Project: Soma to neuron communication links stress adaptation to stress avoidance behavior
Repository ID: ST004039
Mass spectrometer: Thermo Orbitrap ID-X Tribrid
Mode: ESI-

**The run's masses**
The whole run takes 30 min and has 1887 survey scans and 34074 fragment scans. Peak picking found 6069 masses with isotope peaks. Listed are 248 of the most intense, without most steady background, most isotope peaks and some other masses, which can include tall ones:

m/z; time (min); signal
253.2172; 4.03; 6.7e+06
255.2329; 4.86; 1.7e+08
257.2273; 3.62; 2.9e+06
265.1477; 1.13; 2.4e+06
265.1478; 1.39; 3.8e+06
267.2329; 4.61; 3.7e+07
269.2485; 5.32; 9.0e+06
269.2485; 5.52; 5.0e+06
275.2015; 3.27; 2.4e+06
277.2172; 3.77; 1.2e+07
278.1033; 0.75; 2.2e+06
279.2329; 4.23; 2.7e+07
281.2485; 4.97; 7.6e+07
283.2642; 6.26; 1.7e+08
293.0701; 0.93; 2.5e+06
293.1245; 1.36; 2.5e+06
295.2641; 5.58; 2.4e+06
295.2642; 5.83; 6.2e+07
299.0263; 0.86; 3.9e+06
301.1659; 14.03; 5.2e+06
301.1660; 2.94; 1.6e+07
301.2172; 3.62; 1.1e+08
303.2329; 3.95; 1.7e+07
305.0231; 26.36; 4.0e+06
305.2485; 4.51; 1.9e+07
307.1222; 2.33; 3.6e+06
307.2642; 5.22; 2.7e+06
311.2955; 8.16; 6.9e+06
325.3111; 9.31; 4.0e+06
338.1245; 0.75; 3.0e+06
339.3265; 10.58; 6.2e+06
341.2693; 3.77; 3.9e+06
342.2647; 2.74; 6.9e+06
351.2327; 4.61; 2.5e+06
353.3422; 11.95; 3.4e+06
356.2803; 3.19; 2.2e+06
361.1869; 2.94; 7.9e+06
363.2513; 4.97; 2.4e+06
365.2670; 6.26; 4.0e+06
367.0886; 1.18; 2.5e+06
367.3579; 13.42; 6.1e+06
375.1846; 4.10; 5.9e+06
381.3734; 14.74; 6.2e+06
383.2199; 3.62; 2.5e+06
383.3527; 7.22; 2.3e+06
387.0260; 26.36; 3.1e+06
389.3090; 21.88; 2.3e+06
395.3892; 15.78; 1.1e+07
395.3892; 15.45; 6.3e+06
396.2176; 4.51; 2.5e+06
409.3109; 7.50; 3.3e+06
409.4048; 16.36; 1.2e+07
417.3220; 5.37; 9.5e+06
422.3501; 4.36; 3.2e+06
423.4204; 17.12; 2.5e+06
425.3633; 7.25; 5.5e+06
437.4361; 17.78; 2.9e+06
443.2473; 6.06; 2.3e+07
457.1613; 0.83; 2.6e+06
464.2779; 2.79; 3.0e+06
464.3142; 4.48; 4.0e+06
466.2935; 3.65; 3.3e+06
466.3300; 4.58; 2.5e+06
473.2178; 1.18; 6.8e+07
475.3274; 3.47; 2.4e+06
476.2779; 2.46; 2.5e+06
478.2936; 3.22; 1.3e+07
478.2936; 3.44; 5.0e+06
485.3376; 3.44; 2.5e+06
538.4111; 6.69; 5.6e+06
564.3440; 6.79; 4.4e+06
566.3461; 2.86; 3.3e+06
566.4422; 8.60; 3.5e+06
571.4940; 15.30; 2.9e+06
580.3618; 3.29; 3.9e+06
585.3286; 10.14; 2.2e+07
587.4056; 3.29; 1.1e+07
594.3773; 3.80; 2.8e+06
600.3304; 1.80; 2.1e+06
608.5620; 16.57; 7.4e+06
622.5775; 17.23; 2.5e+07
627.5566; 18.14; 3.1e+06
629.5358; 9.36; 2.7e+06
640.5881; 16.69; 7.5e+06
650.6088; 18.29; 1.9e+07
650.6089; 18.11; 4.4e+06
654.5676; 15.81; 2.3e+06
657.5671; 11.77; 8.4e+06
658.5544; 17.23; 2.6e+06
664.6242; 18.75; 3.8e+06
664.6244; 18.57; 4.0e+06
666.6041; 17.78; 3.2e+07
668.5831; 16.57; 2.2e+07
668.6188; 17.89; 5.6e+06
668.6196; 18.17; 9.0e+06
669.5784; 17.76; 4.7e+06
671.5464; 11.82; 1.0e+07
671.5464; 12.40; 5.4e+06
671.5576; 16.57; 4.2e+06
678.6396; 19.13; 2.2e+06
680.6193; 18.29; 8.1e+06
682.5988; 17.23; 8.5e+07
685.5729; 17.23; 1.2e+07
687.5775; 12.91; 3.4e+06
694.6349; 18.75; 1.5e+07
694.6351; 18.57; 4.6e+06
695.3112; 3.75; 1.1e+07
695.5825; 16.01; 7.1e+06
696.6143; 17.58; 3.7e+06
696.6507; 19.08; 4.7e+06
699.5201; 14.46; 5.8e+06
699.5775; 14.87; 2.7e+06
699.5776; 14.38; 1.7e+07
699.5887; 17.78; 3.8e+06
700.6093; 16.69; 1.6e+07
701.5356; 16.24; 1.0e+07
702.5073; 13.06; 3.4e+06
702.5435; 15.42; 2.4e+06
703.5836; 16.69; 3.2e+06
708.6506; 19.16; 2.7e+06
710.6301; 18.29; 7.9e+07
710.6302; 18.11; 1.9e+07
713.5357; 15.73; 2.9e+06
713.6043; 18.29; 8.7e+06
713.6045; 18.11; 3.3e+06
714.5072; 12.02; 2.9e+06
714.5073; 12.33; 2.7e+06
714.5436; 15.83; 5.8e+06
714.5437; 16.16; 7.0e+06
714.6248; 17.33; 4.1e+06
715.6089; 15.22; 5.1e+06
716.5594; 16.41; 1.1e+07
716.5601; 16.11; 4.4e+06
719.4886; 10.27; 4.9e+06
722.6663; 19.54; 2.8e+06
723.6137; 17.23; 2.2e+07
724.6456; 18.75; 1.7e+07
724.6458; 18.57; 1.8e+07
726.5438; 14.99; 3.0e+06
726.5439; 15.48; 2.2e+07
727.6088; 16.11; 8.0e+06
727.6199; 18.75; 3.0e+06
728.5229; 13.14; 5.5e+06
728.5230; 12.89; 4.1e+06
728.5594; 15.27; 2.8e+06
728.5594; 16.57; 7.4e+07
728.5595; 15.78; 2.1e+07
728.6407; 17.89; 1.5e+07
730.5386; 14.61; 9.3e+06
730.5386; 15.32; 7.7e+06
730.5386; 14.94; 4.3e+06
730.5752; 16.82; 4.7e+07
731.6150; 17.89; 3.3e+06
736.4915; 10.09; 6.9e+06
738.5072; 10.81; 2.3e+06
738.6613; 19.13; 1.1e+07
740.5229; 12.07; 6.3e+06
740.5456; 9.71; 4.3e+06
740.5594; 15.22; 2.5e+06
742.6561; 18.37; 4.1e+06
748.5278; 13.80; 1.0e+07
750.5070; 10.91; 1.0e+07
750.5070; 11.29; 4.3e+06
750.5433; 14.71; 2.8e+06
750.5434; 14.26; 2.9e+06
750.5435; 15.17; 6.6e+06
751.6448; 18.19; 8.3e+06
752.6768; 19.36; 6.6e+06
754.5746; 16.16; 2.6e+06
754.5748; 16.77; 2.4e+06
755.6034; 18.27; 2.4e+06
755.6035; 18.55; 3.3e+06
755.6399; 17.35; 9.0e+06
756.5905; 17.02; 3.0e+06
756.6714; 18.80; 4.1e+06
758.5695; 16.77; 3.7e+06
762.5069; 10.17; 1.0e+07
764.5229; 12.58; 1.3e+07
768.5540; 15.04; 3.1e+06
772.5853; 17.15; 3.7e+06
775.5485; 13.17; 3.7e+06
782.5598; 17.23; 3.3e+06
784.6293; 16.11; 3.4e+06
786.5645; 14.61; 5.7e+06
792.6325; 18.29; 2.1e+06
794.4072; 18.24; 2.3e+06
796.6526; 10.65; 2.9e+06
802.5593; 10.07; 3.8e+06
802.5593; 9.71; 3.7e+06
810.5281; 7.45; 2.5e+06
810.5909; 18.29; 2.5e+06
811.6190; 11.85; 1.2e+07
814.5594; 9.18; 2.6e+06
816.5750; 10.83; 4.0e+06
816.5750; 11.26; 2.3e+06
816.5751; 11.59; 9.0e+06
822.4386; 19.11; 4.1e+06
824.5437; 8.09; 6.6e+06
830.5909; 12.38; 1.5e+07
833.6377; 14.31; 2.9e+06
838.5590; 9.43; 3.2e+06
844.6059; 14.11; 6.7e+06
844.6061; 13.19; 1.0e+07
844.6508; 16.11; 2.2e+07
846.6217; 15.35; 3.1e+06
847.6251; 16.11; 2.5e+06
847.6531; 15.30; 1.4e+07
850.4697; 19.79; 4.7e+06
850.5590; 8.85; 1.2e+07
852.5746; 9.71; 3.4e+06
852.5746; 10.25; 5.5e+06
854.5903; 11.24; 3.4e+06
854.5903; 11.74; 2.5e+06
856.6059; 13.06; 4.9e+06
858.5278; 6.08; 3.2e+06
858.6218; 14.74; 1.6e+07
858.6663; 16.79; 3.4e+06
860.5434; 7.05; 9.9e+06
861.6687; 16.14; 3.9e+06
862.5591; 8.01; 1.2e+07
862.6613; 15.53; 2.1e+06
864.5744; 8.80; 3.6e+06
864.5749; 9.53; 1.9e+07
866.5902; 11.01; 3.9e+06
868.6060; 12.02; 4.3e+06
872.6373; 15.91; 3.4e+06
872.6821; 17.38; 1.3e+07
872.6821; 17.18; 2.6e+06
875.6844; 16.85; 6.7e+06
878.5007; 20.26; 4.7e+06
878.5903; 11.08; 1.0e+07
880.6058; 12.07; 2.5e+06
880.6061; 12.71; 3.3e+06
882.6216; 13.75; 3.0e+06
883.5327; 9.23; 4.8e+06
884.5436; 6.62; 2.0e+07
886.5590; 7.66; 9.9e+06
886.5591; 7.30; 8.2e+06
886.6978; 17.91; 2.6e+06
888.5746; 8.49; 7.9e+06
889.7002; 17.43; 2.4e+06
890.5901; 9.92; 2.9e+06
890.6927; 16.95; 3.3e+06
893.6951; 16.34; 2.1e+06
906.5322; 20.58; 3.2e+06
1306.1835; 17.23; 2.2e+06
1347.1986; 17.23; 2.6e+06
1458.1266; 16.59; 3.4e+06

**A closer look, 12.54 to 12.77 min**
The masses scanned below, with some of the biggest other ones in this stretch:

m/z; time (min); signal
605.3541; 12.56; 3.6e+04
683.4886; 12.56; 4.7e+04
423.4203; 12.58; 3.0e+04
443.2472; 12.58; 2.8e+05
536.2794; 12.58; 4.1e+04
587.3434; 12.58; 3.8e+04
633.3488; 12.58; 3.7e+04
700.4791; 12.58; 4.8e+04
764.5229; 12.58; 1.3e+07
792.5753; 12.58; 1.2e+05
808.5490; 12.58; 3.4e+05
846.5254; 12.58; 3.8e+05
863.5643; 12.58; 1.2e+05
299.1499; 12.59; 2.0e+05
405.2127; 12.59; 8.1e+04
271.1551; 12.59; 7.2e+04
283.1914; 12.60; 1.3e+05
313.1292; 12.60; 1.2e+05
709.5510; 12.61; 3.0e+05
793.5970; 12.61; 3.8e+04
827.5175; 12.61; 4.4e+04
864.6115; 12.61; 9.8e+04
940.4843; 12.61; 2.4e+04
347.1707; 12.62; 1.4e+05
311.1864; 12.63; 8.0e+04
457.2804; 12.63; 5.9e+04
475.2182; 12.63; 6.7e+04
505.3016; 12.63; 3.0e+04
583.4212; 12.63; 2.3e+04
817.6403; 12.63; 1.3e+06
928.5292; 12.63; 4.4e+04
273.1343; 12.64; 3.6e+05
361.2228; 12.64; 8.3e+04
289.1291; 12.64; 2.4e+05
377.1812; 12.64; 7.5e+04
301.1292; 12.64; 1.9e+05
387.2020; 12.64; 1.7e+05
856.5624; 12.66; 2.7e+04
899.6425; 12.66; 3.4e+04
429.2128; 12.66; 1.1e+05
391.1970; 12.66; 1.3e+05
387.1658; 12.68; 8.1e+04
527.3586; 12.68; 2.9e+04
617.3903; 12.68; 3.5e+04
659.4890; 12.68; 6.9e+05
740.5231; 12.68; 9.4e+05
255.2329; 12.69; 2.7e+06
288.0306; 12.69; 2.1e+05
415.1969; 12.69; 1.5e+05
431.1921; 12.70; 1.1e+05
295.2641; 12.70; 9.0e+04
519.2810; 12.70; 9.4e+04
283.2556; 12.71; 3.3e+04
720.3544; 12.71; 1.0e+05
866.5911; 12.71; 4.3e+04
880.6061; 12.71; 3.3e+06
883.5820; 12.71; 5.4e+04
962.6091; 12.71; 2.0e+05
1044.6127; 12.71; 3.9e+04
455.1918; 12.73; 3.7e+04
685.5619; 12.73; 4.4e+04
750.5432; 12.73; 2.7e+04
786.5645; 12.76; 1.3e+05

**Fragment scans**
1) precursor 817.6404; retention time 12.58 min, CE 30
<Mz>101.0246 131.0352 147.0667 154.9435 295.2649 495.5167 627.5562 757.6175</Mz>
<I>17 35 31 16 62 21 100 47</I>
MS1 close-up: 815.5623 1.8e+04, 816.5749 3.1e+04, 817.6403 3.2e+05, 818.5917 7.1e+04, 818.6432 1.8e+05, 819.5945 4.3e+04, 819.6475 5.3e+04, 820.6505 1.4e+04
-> No formula scored well. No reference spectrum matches.

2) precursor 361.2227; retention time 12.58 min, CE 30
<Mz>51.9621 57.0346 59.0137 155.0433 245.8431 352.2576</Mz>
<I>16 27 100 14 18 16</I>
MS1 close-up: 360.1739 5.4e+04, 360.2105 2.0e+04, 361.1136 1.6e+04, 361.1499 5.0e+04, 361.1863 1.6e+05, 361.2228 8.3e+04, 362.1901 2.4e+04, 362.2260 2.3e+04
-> Tentative composition C18H33O7-. The spectrum may be mixed.
Annotated peaks:
  m/z 57.0346 C3H5O-
  m/z 59.0137 C2H3O2-

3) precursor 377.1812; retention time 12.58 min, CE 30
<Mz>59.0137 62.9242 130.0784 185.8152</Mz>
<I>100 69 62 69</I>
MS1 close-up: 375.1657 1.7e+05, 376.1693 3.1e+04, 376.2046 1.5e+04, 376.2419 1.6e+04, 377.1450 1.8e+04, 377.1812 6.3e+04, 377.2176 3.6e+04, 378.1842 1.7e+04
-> The ion is C17H29O9-. A better scan would help confirm this.
Annotated peaks:
  m/z 59.0137 C2H3O2-
  m/z 130.0784 C10H10-•

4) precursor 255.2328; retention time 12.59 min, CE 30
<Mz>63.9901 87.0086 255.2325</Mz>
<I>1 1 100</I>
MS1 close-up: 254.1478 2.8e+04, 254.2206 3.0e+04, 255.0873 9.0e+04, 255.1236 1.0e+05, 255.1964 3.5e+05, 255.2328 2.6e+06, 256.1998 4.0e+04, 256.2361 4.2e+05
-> The ion is C16H31O2-. Possibly formed in the source.

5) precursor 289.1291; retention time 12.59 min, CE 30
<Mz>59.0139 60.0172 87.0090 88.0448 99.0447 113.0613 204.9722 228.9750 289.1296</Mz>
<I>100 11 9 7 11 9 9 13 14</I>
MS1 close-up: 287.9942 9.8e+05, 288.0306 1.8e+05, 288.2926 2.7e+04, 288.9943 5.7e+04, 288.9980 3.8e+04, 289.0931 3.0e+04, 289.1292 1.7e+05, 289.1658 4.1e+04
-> Tentative composition C13H21O7-. The spectrum may be mixed.
Annotated peaks:
  m/z 59.0139 C2H3O2-
  m/z 87.0090 C3H3O3-
  m/z 99.0447 C5H7O2-
  m/z 113.0613 C6H9O2-
  m/z 289.1296 precursor

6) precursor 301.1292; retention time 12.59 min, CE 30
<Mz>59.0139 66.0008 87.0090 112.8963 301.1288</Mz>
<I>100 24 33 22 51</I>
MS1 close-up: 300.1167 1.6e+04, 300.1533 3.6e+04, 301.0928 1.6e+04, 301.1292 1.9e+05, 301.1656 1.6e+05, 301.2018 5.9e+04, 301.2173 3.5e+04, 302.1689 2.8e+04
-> Tentative composition C14H21O7-. The spectrum may be mixed.
Annotated peaks:
  m/z 59.0139 C2H3O2-
  m/z 87.0090 C3H3O3-
  m/z 301.1288 precursor

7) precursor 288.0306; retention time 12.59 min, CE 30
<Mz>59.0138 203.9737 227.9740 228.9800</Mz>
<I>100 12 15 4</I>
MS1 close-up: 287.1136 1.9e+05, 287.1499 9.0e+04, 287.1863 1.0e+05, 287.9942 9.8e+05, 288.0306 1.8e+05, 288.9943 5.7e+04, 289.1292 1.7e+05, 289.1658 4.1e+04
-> Ranked ion formulas (unconfirmed): C11H12Cl2N3O2- 0.17. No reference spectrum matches. The spectrum may be mixed.

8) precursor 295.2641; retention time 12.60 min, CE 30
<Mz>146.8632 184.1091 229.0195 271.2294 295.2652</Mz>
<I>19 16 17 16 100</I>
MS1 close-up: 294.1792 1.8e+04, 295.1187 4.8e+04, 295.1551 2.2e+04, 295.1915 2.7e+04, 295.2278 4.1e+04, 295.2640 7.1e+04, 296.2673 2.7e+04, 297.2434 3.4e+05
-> Tentative composition C19H35O2-. Possibly formed in the source. The spectrum may be mixed.

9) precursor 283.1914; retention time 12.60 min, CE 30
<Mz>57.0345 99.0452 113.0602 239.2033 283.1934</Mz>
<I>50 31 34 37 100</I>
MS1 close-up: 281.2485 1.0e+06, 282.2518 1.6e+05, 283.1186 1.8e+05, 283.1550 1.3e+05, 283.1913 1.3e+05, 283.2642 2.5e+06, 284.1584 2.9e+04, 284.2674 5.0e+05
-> Tentative composition C16H27O4-. The spectrum may be mixed.
Annotated peaks:
  m/z 57.0345 C3H5O-
  m/z 99.0452 C5H7O2-
  m/z 113.0602 C6H9O2-
  m/z 283.1934 precursor

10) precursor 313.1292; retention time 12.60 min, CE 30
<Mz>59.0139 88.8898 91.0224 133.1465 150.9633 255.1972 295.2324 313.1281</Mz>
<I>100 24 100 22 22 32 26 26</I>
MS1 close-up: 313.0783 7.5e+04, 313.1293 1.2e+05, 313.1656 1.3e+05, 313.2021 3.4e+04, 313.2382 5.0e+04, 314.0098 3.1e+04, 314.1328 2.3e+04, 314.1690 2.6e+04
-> The ion is C15H21O7-. Another ion of the same compound would help confirm this. The spectrum may be mixed.

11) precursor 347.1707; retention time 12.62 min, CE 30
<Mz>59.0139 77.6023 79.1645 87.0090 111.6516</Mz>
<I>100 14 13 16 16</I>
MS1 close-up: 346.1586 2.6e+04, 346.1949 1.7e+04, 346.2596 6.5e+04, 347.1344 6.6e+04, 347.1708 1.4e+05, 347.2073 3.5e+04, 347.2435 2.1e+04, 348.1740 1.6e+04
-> The ion is C16H27O8-.
Annotated peaks:
  m/z 59.0139 C2H3O2-
  m/z 87.0090 C3H3O3-

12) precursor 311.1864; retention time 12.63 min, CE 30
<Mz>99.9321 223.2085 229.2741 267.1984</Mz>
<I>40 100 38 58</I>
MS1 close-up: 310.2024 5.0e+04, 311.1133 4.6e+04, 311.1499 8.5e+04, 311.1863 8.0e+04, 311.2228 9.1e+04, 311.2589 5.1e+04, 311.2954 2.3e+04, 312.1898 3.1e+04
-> Tentative composition C17H27O5-. The spectrum may be mixed.

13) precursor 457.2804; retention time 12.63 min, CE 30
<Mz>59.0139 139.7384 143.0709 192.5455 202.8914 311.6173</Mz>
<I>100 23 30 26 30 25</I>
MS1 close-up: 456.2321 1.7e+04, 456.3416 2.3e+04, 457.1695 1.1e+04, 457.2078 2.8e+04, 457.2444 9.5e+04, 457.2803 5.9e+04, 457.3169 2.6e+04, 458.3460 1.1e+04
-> Tentative composition C24H41O8-. A better scan would help confirm this. The spectrum may be mixed.
Annotated peaks:
  m/z 59.0139 C2H3O2-
  m/z 143.0709 C7H11O3-

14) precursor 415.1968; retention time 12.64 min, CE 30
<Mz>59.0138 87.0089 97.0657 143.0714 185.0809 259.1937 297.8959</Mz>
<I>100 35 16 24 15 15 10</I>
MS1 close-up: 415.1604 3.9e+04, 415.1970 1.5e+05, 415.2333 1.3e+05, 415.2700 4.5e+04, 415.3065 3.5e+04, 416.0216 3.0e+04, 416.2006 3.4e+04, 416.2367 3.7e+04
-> Tentative composition C20H31O9-. The spectrum may be mixed.
Annotated peaks:
  m/z 59.0138 C2H3O2-
  m/z 87.0089 C3H3O3-
  m/z 97.0657 C6H9O-
  m/z 143.0714 C7H11O3-
  m/z 185.0809 C9H13O4-

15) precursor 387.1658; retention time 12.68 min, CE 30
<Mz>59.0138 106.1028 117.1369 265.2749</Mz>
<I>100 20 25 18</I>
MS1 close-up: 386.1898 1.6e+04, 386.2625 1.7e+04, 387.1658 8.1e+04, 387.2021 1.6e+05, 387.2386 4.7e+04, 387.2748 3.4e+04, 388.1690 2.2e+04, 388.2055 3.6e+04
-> Tentative composition C18H27O9-. The spectrum may be mixed.
Annotated peaks:
  m/z 59.0138 C2H3O2-

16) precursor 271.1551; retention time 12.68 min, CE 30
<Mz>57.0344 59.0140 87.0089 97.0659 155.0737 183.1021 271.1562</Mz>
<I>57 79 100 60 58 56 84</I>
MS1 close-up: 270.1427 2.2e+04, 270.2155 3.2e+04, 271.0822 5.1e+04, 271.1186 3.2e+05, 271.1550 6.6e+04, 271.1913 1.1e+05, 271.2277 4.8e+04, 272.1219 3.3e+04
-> The ion is C14H23O5-. A better scan would help confirm this. The spectrum may be mixed.
Annotated peaks:
  m/z 57.0344 C3H5O-
  m/z 59.0140 C2H3O2-
  m/z 87.0089 C3H3O3-
  m/z 97.0659 C6H9O-
  m/z 183.1021 C10H15O3-
  m/z 271.1562 precursor

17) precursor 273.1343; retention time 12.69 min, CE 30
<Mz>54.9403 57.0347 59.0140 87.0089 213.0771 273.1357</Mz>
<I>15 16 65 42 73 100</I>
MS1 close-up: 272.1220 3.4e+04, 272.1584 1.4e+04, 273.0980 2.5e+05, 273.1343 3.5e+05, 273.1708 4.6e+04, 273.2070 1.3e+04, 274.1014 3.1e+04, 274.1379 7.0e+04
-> The ion is C13H21O6-.
Annotated peaks:
  m/z 57.0347 C3H5O-
  m/z 59.0140 C2H3O2-
  m/z 87.0089 C3H3O3-
  m/z 213.0771 C10H13O5-
  m/z 273.1357 precursor

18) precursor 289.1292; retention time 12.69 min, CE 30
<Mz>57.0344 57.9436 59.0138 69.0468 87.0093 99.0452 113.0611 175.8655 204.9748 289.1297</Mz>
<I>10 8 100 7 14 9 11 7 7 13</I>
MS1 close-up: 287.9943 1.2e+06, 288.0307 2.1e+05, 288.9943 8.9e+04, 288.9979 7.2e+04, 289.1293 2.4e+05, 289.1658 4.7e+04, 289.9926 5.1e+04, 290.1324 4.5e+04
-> Tentative composition C13H21O7-. The spectrum may be mixed.
Annotated peaks:
  m/z 57.0344 C3H5O-
  m/z 59.0138 C2H3O2-
  m/z 87.0093 C3H3O3-
  m/z 99.0452 C5H7O2-
  m/z 113.0611 C6H9O2-
  m/z 289.1297 precursor

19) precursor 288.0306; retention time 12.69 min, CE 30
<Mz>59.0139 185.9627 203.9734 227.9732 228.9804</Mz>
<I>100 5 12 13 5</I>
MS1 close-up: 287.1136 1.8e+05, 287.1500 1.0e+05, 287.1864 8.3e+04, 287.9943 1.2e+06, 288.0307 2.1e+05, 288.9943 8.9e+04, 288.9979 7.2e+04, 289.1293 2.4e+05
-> Ranked ion formulas (unconfirmed): C11H12Cl2N3O2- 0.18. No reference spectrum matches. The spectrum may be mixed.

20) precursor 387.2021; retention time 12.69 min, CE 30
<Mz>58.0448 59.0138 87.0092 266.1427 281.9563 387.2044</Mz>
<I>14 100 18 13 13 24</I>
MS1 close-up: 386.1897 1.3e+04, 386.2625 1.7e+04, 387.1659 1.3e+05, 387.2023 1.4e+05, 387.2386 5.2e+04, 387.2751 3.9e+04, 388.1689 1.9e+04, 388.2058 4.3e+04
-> Tentative composition C19H31O8-. The spectrum may be mixed.
Annotated peaks:
  m/z 59.0138 C2H3O2-
  m/z 87.0092 C3H3O3-
  m/z 387.2044 precursor

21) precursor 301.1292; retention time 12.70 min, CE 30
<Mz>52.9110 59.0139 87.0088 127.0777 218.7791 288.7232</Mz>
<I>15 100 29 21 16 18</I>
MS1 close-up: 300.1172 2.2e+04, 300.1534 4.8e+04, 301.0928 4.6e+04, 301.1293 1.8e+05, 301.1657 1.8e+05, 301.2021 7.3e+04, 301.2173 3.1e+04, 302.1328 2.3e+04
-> The ion is C14H21O7-. A better scan would help confirm this. The spectrum may be mixed.
Annotated peaks:
  m/z 59.0139 C2H3O2-
  m/z 87.0088 C3H3O3-

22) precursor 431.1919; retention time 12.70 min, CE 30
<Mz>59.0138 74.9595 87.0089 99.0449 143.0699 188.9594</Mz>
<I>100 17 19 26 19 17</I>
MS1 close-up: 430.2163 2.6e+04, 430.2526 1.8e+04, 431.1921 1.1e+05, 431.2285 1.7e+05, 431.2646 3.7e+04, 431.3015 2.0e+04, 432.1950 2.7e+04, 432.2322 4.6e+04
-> Tentative composition C20H31O10-. The spectrum may be mixed.
Annotated peaks:
  m/z 59.0138 C2H3O2-
  m/z 87.0089 C3H3O3-
  m/z 99.0449 C5H7O2-

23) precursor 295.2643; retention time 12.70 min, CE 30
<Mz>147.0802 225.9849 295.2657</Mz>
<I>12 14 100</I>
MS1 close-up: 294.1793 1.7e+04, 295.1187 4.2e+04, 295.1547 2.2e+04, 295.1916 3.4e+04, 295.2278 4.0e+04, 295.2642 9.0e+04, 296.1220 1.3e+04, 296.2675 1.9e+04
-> Tentative composition C19H35O2-. Another ion of the same compound would help confirm this. The spectrum may be mixed.

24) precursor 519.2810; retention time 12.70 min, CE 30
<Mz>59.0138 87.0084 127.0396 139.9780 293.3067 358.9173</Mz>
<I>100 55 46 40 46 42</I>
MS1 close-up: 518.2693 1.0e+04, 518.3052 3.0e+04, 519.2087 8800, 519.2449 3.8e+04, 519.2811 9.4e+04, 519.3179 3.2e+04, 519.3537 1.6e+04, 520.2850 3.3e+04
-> Tentative composition C25H43O11-. A better scan would help confirm this. The spectrum may be mixed.
Annotated peaks:
  m/z 59.0138 C2H3O2-
  m/z 87.0084 C3H3O3-
  m/z 127.0396 C6H7O3-

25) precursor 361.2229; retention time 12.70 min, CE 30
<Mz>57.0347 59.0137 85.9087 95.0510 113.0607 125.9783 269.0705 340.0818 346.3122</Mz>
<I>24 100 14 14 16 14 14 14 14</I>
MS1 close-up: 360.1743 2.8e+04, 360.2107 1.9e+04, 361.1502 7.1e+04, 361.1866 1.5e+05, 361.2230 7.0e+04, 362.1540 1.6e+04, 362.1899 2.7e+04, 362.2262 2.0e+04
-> The ion is C18H33O7-.
Annotated peaks:
  m/z 57.0347 C3H5O-
  m/z 59.0137 C2H3O2-
  m/z 95.0510 C6H7O-
  m/z 113.0607 C6H9O2-

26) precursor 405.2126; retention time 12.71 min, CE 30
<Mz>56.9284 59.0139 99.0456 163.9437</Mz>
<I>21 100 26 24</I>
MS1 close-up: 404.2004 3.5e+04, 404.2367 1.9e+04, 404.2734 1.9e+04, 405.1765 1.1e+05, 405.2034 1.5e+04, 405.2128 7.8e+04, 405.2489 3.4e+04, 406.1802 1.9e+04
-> Tentative composition C19H33O9-. The spectrum may be mixed.
Annotated peaks:
  m/z 59.0139 C2H3O2-
  m/z 99.0456 C5H7O2-

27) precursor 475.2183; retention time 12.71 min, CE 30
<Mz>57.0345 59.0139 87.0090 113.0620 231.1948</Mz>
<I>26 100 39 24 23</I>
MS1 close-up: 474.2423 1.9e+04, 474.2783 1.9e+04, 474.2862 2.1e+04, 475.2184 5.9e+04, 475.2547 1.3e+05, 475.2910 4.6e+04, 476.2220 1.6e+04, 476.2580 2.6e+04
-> The ion is C22H35O11-.
Annotated peaks:
  m/z 57.0345 C3H5O-
  m/z 59.0139 C2H3O2-
  m/z 87.0090 C3H3O3-

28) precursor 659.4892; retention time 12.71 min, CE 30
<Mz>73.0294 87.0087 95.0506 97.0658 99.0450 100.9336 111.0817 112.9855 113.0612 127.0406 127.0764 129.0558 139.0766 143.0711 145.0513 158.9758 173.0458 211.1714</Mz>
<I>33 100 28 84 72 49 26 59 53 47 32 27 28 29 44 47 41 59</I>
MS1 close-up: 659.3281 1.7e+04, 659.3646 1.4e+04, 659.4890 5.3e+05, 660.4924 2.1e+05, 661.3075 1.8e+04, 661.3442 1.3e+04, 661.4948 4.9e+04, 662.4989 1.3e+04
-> No formula scored well. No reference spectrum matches.

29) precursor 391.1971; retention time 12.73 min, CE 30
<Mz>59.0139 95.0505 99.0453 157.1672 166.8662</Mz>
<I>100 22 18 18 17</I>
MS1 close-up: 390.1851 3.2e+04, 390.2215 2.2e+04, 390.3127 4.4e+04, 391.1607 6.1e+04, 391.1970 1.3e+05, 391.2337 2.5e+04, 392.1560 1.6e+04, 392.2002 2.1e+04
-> Tentative composition C18H31O9-. The spectrum may be mixed.
Annotated peaks:
  m/z 59.0139 C2H3O2-
  m/z 95.0505 C6H7O-
  m/z 99.0453 C5H7O2-

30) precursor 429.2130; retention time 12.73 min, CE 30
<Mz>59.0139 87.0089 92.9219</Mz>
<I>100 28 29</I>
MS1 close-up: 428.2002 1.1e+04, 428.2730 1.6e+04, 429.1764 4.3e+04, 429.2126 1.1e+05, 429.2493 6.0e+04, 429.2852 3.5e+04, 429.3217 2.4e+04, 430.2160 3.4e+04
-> Tentative composition C21H33O9-. A better scan would help confirm this. The spectrum may be mixed.
Annotated peaks:
  m/z 59.0139 C2H3O2-
  m/z 87.0089 C3H3O3-

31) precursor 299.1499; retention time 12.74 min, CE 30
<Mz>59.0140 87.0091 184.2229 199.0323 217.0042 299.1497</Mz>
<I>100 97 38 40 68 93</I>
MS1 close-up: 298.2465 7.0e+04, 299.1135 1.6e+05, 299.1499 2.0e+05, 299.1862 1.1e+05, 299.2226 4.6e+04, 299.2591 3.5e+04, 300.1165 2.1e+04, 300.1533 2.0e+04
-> Tentative composition C15H23O6-. A better scan would help confirm this. The spectrum may be mixed.
Annotated peaks:
  m/z 59.0140 C2H3O2-
  m/z 87.0091 C3H3O3-
  m/z 299.1497 precursor

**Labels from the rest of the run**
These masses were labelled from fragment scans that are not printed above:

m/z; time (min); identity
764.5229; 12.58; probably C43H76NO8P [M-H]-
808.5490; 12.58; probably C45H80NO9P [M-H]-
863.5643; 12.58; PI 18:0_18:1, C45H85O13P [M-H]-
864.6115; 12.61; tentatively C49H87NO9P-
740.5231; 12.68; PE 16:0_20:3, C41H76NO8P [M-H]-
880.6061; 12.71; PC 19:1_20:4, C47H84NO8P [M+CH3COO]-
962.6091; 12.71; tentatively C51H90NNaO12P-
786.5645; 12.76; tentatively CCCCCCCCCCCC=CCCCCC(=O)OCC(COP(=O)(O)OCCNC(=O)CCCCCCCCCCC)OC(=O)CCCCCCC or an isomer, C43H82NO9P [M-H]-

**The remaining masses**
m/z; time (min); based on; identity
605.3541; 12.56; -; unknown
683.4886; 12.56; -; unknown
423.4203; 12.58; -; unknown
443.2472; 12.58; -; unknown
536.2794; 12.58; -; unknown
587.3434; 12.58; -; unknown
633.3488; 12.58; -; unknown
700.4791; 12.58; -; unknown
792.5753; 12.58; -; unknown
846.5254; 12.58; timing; probably [M-H+CH3COONa]- of the molecule that gives 764.5229 (C43H76NO8P)
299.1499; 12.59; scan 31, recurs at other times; tentatively C15H23O6- (the spectrum may be mixed) (perhaps background, or a peak's tail)
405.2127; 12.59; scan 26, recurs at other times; tentatively C19H33O9- (the spectrum may be mixed) (perhaps background, or a peak's tail)
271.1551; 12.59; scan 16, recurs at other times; probably C14H23O5- (the spectrum may be mixed) (perhaps background, or a peak's tail)
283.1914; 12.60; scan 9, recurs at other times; tentatively C16H27O4- (the spectrum may be mixed) (perhaps background, or a peak's tail)
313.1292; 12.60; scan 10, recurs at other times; probably C15H21O7- (the spectrum may be mixed) (perhaps background, or a peak's tail)
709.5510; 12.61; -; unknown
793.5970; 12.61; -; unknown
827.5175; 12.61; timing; probably [M+NO3]- of the molecule that gives 764.5229 (C43H76NO8P)
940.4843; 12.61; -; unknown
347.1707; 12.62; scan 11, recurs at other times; C16H27O8- (perhaps background, or a peak's tail)
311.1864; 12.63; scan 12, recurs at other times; tentatively C17H27O5- (the spectrum may be mixed) (perhaps background, or a peak's tail)
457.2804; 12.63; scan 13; tentatively C24H41O8- (the spectrum may be mixed)
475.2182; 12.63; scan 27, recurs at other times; C22H35O11- (perhaps background, or a peak's tail)
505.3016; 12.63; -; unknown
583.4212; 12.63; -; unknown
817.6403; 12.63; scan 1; unknown
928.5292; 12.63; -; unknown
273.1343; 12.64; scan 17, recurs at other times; C13H21O6- (perhaps background, or a peak's tail)
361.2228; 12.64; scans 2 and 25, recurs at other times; tentatively C18H33O7- (the spectrum may be mixed) (perhaps background, or a peak's tail)
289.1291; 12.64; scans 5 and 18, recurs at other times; tentatively C13H21O7- (the spectrum may be mixed) (perhaps background, or a peak's tail)
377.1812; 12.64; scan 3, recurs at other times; probably C17H29O9- (perhaps background, or a peak's tail)
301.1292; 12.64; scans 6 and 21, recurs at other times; tentatively C14H21O7- (the spectrum may be mixed) (perhaps background, or a peak's tail)
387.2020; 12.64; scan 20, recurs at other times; tentatively C19H31O8- (the spectrum may be mixed) (perhaps background, or a peak's tail)
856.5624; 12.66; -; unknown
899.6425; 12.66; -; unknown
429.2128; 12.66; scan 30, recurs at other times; tentatively C21H33O9- (the spectrum may be mixed) (perhaps background, or a peak's tail)
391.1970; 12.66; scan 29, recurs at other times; tentatively C18H31O9- (the spectrum may be mixed) (perhaps background, or a peak's tail)
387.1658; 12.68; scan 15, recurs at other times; tentatively C18H27O9- (the spectrum may be mixed) (perhaps background, or a peak's tail)
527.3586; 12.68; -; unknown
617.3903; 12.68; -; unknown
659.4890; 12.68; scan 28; unknown
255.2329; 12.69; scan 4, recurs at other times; probably C16H31O2- (perhaps background, or a peak's tail)
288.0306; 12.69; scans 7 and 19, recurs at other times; unknown (perhaps background, or a peak's tail)
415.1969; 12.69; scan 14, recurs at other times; tentatively C20H31O9- (the spectrum may be mixed) (perhaps background, or a peak's tail)
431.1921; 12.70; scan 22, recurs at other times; tentatively C20H31O10- (the spectrum may be mixed) (perhaps background, or a peak's tail)
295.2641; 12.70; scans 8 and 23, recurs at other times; tentatively C19H35O2- (the spectrum may be mixed) (perhaps background, or a peak's tail)
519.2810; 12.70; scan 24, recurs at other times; tentatively C25H43O11- (the spectrum may be mixed) (perhaps background, or a peak's tail)
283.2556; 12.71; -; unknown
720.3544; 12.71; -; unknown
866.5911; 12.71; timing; probably [M+HCOO]- of the molecule that gives 880.6061 (PC 19:1_20:4)
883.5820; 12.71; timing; probably [M+NO3]- of the molecule that gives 880.6061 (PC 19:1_20:4)
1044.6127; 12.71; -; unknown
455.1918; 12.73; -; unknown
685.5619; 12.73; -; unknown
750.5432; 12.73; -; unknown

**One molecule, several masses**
- At 12.58 min, 3 masses probably come from one molecule, C43H76NO8P: 764.5229 [M-H]-, 827.5175 [M+NO3]- and 846.5254 [M-H+CH3COONa]-.
- At 12.71 min, 3 masses probably come from one molecule, PC 19:1_20:4 (C47H84NO8P): 880.6061 [M+CH3COO]-, 866.5911 [M+HCOO]- and 883.5820 [M+NO3]-.